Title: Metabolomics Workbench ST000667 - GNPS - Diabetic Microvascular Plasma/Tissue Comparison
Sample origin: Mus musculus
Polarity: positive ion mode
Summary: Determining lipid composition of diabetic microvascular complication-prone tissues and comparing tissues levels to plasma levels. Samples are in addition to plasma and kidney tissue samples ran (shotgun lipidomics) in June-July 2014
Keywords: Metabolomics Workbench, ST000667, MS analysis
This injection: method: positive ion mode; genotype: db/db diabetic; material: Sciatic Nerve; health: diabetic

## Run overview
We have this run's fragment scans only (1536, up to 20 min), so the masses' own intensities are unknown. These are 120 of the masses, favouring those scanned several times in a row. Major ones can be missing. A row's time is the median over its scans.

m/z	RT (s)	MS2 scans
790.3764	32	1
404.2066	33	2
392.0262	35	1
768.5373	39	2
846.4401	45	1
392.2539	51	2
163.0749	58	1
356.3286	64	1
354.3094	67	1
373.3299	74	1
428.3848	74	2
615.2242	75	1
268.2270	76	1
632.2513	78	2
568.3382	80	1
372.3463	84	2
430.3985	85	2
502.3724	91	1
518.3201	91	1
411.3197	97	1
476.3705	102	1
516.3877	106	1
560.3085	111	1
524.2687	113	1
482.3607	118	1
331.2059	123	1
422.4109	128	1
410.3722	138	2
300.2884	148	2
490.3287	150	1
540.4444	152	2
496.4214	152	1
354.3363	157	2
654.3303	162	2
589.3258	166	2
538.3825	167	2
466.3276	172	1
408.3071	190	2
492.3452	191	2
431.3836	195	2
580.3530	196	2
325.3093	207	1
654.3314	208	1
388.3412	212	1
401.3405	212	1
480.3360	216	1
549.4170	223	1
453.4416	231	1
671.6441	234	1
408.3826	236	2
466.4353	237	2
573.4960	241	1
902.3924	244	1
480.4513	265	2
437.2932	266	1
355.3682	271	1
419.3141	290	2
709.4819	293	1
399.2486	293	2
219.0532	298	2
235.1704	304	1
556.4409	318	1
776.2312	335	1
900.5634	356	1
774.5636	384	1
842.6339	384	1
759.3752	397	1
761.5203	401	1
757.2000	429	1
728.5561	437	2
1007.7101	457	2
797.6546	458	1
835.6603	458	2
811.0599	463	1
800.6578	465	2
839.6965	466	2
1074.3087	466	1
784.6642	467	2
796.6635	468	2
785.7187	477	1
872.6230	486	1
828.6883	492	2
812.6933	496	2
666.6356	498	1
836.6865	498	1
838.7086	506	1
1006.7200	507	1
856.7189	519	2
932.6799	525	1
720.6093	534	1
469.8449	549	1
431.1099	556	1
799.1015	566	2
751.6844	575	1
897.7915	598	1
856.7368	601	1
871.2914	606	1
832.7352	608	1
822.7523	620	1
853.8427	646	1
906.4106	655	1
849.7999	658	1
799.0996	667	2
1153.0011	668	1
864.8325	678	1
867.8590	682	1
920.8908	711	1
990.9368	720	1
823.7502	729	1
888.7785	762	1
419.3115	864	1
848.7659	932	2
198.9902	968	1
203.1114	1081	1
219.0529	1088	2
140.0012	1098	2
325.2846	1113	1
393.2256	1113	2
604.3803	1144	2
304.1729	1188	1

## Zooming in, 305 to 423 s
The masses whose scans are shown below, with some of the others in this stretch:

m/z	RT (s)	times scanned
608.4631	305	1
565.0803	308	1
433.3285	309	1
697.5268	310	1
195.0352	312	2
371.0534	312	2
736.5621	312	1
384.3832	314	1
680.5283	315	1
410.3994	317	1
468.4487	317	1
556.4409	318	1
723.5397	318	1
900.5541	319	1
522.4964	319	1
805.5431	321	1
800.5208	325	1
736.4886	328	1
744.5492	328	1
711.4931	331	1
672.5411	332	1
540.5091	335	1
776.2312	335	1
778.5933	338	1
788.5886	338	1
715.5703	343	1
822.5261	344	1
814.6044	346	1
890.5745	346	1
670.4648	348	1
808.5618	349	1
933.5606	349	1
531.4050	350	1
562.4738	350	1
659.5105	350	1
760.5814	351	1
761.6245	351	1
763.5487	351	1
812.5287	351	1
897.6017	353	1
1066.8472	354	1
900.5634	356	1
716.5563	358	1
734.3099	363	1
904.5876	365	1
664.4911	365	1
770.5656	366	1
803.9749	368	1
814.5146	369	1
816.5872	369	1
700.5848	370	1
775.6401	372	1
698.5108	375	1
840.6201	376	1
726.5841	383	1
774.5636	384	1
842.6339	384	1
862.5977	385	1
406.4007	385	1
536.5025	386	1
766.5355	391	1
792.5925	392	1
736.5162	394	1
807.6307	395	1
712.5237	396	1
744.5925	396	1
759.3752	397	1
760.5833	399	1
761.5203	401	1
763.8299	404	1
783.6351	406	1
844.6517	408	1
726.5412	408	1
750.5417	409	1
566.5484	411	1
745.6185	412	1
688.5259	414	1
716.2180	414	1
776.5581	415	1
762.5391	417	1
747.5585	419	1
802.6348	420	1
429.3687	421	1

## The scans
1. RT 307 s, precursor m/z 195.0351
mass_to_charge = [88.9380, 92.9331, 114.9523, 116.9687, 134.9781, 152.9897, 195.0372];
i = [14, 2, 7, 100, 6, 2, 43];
Likely inorganic or metal-containing ion. Estimated probability 0.80.

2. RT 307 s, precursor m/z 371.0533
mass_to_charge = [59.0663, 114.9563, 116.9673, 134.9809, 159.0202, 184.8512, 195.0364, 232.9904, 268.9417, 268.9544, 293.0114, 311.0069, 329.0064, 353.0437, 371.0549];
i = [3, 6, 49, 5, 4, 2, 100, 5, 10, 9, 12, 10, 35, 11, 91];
Likely metal adduct ion. Estimated probability 0.78.

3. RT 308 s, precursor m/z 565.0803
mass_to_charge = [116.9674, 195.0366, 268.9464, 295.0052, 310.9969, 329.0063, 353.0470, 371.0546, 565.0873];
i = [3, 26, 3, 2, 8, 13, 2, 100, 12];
Tentative formulas, best first: C16H27N2O16P2+, score 0.09. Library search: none.

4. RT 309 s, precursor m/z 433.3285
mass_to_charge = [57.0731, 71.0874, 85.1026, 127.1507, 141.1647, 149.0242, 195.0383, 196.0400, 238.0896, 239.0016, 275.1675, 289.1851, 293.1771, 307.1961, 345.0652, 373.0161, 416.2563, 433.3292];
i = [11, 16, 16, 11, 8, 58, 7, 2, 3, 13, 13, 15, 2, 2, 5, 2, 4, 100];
Composition C27H45O4+; not identified further. This scan alone may not settle the call.

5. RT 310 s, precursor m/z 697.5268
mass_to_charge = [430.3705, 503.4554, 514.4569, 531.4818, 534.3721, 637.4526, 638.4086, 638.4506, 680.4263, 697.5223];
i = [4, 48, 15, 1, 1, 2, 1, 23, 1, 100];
Ion C37H75N2NaO6P+, likely [M+Na]+ of C37H75N2O6P; structure open. Estimated probability 0.85. Likely class: Sphingolipids.
Peak formulas, by exact mass: 638.4506 C34H66NNaO6P+ (C3H9N lost) | 697.5223 C37H75N2NaO6P+ precursor

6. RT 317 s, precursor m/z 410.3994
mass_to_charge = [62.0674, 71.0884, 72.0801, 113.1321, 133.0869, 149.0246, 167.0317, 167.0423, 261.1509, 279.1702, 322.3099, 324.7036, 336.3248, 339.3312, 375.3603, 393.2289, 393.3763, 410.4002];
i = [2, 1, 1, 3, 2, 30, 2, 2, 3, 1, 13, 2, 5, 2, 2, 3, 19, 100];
Mass differences fit NH3 to 393.3763. Small ions: 133.0869 C6H13O3+, 113.1321 C8H17+. No confident formula. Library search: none.

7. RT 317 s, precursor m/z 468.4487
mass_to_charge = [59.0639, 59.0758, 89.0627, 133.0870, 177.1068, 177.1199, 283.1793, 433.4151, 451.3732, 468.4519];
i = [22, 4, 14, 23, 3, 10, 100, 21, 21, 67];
Mass differences fit H2O + NH3 to 433.4151. Small ions: 133.0870 C6H13O3+. No confident formula. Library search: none.

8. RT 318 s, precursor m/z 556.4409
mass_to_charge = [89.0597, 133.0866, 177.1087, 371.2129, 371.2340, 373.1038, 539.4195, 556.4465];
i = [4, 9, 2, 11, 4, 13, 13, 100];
Ion C28H62NO9+, likely [M+NH4]+ of C28H58O9; structure open.

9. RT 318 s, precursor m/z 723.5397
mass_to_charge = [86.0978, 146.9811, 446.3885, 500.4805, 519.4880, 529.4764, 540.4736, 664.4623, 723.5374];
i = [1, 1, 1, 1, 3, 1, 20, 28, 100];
Composition C39H77N2NaO6P+; not identified further.

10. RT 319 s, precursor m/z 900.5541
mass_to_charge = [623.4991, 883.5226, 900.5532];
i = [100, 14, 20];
[M+NH4]+ of PI 38:6, C47H79O13P (rule-based lipid annotation). Sum composition; the individual chains are not resolved.

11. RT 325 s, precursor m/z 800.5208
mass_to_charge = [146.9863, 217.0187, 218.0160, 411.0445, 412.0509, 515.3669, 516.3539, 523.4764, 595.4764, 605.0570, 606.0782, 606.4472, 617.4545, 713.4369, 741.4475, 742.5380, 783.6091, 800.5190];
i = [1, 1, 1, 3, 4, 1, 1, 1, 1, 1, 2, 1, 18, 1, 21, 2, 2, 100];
Tentatively the lipid PC 36:6 (C44H76NO8P, [M+Na]+). This scan alone may not settle the call. Estimated probability 0.55.
Peak formulas, by exact mass: 515.3669 C32H52O3P+ | 741.4475 C41H67NaO8P+ (C3H9N lost) | 800.5190 C44H76NNaO8P+ precursor

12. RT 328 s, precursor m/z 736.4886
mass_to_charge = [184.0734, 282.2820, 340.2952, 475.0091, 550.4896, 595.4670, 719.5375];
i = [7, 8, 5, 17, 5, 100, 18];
Ion formula probably C41H71NO8P+. Estimated probability 0.81. Likely class: Glycerophospholipids.
Peak formulas, by exact mass: 184.0734 C5H15NO4P+

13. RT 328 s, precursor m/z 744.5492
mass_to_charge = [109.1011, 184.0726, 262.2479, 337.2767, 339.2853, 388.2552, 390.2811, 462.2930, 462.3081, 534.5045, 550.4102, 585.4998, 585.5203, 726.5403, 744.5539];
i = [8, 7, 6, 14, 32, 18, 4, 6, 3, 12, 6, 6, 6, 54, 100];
Mass differences fit H2O to 726.5403. Small ions: 109.1011 C8H13+. No confident formula. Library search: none.

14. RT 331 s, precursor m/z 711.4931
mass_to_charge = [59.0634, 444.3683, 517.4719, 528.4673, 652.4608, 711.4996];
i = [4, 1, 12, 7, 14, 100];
Ion formula probably C42H67N2O7+. This ion alone may not settle the call. Estimated probability 0.81.
Peak formulas, by exact mass: 444.3683 C25H50NO5+ | 517.4719 C33H61N2O2+ | 652.4608 C40H62NO6+ (C2H5NO lost) | 711.4996 C42H67N2O7+ precursor

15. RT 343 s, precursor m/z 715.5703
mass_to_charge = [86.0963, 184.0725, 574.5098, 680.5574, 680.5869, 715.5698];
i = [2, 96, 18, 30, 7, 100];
Fragments are those of a sphingomyelin. Mass fits SM 35:2;O2, C40H79N2O6P, as [M+H]+. Only the total of carbons and double bonds is known.
Peak formulas, by exact mass: 184.0725 C5H15NO4P+ | 715.5698 C40H80N2O6P+ precursor

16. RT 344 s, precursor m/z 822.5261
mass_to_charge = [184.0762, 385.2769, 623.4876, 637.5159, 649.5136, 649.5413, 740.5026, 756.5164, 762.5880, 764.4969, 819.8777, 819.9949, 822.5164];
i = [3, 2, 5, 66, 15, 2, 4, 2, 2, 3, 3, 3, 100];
Lipid: PS 39:6 (C45H76NO10P, [M+H]+). Sum composition; the individual chains are not resolved.
Peak formulas, by exact mass: 623.4876 C37H67O7+ | 740.5026 C44H71NO6P+

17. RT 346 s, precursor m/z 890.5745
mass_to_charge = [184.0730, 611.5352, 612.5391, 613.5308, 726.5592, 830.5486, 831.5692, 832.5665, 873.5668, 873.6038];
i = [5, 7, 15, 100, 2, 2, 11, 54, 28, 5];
Composition C46H85NO13P+; not identified further. Estimated probability 0.94. Likely class: Glycerophospholipids. This scan alone may not settle the call.
Peak formulas, by exact mass: 184.0730 C5H15NO4P+ | 613.5308 C37H74O4P+ | 832.5665 C44H83NO11P+ (C2H2O2 lost)

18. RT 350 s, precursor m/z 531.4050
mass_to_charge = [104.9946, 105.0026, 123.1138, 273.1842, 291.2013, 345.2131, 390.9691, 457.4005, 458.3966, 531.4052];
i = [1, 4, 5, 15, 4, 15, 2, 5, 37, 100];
Ion C30H59O5S+, likely [M+H]+ of C30H58O5S; structure open. Estimated probability 0.88. Likely class: Carboxylic acids and derivatives. This scan alone may not settle the call.
Peak formulas, by exact mass: 273.1842 C18H25O2+ | 531.4052 C30H59O5S+ precursor
Candidates for C30H58O5S [M+H]+, with the chance of each: Didodecyl 3,3'-sulphinylbispropionate, CCCCCCCCCCCCOC(=O)CC[S+]([O-])CCC(=O)OCCCCCCCCCCCC (0.29) | CCCCCCCCCCCCOC(=O)CCSCCC(=O)OCCCCCCC(O)CCCCC (0.11) | CCCCCCCCCCCCOC(=O)CCSCC(O)C(=O)OCCCCCCCCCCCC (0.06) | CC(C)CCCCCCCCCOC(=O)CC[S+]([O-])CCC(=O)OCCCCCCCCCC(C)C (in silico) (0.03) | other (0.51)

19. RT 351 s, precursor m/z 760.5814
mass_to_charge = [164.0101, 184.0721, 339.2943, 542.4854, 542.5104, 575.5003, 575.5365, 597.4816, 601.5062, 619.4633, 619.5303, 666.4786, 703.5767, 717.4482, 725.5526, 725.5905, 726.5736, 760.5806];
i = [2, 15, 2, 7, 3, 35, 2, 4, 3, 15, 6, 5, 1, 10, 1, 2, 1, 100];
Ion formula probably C42H83NO8P+. Estimated probability 0.79. Likely class: Glycerophospholipids.
Peak formulas, by exact mass: 164.0101 C4H7NO4P+ | 575.5003 C37H67O4+ | 619.5303 C39H71O5+ | 760.5806 C42H83NO8P+ precursor

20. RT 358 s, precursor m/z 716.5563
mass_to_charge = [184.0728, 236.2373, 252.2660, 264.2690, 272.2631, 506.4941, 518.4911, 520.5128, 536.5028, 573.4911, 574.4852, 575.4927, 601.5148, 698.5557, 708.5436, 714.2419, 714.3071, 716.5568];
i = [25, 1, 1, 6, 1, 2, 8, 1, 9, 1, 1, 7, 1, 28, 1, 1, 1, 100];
[M+H]+ of PC O-32:2, C40H78NO7P (rule-based lipid annotation). Only the total of carbons and double bonds is known.
Peak formulas, by exact mass: 184.0728 C5H15NO4P+ | 264.2690 C18H34N+ | 506.4941 C33H64NO2+ | 518.4911 C34H64NO2+ | 536.5028 C34H66NO3+ | 573.4911 C37H65O4+ | 716.5568 C40H79NO7P+ precursor

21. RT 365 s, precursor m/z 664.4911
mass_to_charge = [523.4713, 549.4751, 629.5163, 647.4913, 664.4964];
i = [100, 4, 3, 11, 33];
Ion C35H71NO8P+, likely [M+H]+ of C35H70NO8P; structure open. Estimated probability 0.82. Likely class: Glycerophospholipids.
Peak formulas, by exact mass: 523.4713 C33H63O4+ | 664.4964 C35H71NO8P+ precursor

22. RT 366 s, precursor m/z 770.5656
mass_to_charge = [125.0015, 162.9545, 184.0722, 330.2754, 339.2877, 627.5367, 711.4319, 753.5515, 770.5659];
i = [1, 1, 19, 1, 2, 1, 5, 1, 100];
Ion formula probably C43H81NO8P+. Estimated probability 0.81.
Peak formulas, by exact mass: 339.2877 C21H39O3+ | 770.5659 C43H81NO8P+ precursor

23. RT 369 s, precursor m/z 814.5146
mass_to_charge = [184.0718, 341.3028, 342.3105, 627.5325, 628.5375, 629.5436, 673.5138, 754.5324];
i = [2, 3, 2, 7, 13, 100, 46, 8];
Ion formula probably C36H82NO14P2+. This ion alone may not settle the call.

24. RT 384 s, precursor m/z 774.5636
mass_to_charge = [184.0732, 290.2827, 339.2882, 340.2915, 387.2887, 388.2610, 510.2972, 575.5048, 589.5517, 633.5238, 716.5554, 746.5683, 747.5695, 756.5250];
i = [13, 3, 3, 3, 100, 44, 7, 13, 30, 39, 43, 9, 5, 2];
Ion formula probably C42H81NO9P+. Estimated probability 0.80. Likely class: Glycerophospholipids.
Peak formulas, by exact mass: 184.0732 C5H15NO4P+ | 387.2887 C25H39O3+ | 388.2610 C20H39NO4P+ | 575.5048 C37H67O4+ | 633.5238 C36H74O6P+ | 716.5554 C40H79NO7P+ (C2H2O2 lost) | 746.5683 C41H81NO8P+ (CO lost)

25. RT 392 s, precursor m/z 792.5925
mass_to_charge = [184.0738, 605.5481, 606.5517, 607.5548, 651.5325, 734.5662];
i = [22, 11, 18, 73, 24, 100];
Probably PC O-38:6, C46H82NO7P, as [M+H]+. Estimated probability 0.89.
Peak formulas, by exact mass: 184.0738 C5H15NO4P+ | 605.5481 C39H73O4+ | 734.5662 C44H79O6P+•

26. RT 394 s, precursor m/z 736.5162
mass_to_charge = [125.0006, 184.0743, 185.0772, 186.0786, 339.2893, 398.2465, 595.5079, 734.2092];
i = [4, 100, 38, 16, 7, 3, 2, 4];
Tentatively the lipid PC 30:1;O2 (C38H74NO10P, [M+H]+). Estimated probability 0.85.
Peak formulas, by exact mass: 184.0743 C5H15NO4P+ | 339.2893 C21H39O3+

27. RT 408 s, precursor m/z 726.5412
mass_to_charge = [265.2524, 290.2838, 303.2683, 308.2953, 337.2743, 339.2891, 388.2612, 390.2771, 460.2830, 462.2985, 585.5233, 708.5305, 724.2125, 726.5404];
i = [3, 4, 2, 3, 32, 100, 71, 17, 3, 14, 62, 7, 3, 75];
Ion C41H77NO7P+, likely [M+H]+ of C41H76NO7P; structure open. Estimated probability 0.99. Likely class: Glycerophospholipids.
Peak formulas, by exact mass: 337.2743 C21H37O3+ | 339.2891 C21H39O3+ | 388.2612 C20H39NO4P+ | 462.2985 C23H45NO6P+ | 585.5233 C39H69O3+ | 708.5305 C41H75NO6P+ (H2O lost) | 726.5404 C41H77NO7P+ precursor

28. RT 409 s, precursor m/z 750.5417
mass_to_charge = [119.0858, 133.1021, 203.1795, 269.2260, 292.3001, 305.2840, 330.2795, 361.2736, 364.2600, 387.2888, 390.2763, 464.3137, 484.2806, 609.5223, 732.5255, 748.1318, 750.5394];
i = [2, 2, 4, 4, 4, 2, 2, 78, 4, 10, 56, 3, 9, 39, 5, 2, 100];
Ion C43H77NO7P+, likely [M+H]+ of C43H76NO7P; structure open. Estimated probability 0.99. Likely class: Glycerophospholipids.
Peak formulas, by exact mass: 203.1795 C15H23+ | 269.2260 C20H29+ | 292.3001 C20H38N+ | 361.2736 C23H37O3+ | 364.2600 C18H39NO4P+ | 387.2888 C25H39O3+ | 390.2763 C20H41NO4P+ | 484.2806 C25H43NO6P+ | 750.5394 C43H77NO7P+ precursor

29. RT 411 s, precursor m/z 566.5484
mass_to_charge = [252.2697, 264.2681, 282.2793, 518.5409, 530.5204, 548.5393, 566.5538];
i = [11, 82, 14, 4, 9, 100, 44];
[M+H]+ of Cer 18:1;O2/18:0, C36H71NO3 (rule-based lipid annotation).
Peak formulas, by exact mass: 252.2697 C17H34N+ | 264.2681 C18H34N+ | 282.2793 C18H36NO+ | 548.5393 C36H70NO2+ (H2O lost) | 566.5538 C36H72NO3+ precursor

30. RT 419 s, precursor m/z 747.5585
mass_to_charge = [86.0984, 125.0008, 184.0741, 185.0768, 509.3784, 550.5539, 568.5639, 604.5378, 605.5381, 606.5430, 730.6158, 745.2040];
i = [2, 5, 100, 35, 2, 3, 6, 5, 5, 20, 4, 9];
Mass differences fit C2H8NO4P to 606.5430. Tentative formulas, best first: C40H80N2O8P+, score 0.09. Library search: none.

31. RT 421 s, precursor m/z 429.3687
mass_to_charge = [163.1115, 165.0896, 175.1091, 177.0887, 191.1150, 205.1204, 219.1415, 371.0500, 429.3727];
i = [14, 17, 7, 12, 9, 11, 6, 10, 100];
Ion formula probably C29H49O2+. This spectrum alone may not be enough to confirm it.

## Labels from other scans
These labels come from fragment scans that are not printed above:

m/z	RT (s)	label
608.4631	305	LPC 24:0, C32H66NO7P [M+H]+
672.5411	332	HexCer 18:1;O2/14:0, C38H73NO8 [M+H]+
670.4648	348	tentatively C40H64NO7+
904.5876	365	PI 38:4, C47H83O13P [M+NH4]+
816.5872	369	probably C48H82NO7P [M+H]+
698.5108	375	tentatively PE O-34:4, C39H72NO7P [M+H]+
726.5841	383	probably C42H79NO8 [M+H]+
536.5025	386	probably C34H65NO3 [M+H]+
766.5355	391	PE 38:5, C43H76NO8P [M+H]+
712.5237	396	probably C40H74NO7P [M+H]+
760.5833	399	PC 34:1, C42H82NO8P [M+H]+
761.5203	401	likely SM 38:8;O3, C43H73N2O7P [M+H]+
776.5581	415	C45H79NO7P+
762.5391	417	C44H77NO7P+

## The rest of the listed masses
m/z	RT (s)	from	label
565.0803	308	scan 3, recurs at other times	unknown (perhaps background, or a peak's tail)
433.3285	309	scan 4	probably C27H45O4+
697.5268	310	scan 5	probably C37H75N2O6P [M+Na]+
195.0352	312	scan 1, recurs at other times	probably an inorganic or metal-containing ion (perhaps background, or a peak's tail)
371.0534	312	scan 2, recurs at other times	probably a metal adduct ion (perhaps background, or a peak's tail)
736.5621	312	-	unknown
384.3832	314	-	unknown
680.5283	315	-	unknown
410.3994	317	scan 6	unknown
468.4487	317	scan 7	unknown
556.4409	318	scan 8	probably C28H58O9 [M+NH4]+
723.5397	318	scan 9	probably C39H77N2NaO6P+
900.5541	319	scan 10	PI 38:6, C47H79O13P [M+NH4]+
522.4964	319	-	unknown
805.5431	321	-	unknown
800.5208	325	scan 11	tentatively PC 36:6, C44H76NO8P [M+Na]+
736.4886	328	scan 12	tentatively C41H71NO8P+
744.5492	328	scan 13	unknown
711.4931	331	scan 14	tentatively C42H67N2O7+
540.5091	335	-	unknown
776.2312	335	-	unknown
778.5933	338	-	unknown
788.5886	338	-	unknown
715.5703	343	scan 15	SM 35:2;O2, C40H79N2O6P [M+H]+
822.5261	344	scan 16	PS 39:6, C45H76NO10P [M+H]+
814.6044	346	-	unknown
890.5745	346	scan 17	probably C46H85NO13P+
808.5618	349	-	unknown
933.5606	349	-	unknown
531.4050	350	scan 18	probably C30H58O5S [M+H]+
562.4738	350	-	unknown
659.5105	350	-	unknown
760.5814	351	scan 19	tentatively C42H83NO8P+
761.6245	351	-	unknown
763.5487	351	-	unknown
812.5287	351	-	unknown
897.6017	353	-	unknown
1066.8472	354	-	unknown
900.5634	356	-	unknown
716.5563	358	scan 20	PC O-32:2, C40H78NO7P [M+H]+
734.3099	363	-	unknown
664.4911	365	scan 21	probably C35H70NO8P [M+H]+
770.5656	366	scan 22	tentatively C43H81NO8P+
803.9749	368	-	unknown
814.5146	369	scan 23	tentatively C36H82NO14P2+
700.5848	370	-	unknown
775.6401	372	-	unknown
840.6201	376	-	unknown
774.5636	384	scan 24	tentatively C42H81NO9P+
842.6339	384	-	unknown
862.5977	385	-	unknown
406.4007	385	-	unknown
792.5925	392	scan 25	likely PC O-38:6, C46H82NO7P [M+H]+
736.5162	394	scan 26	tentatively PC 30:1;O2, C38H74NO10P [M+H]+
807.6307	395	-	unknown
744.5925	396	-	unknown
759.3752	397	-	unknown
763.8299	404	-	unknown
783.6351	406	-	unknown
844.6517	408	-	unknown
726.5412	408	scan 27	probably C41H76NO7P [M+H]+
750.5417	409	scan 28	probably C43H76NO7P [M+H]+
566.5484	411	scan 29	Cer 18:1;O2/18:0, C36H71NO3 [M+H]+
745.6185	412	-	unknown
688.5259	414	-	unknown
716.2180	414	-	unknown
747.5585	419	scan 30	unknown
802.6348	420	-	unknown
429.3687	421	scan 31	tentatively C29H49O2+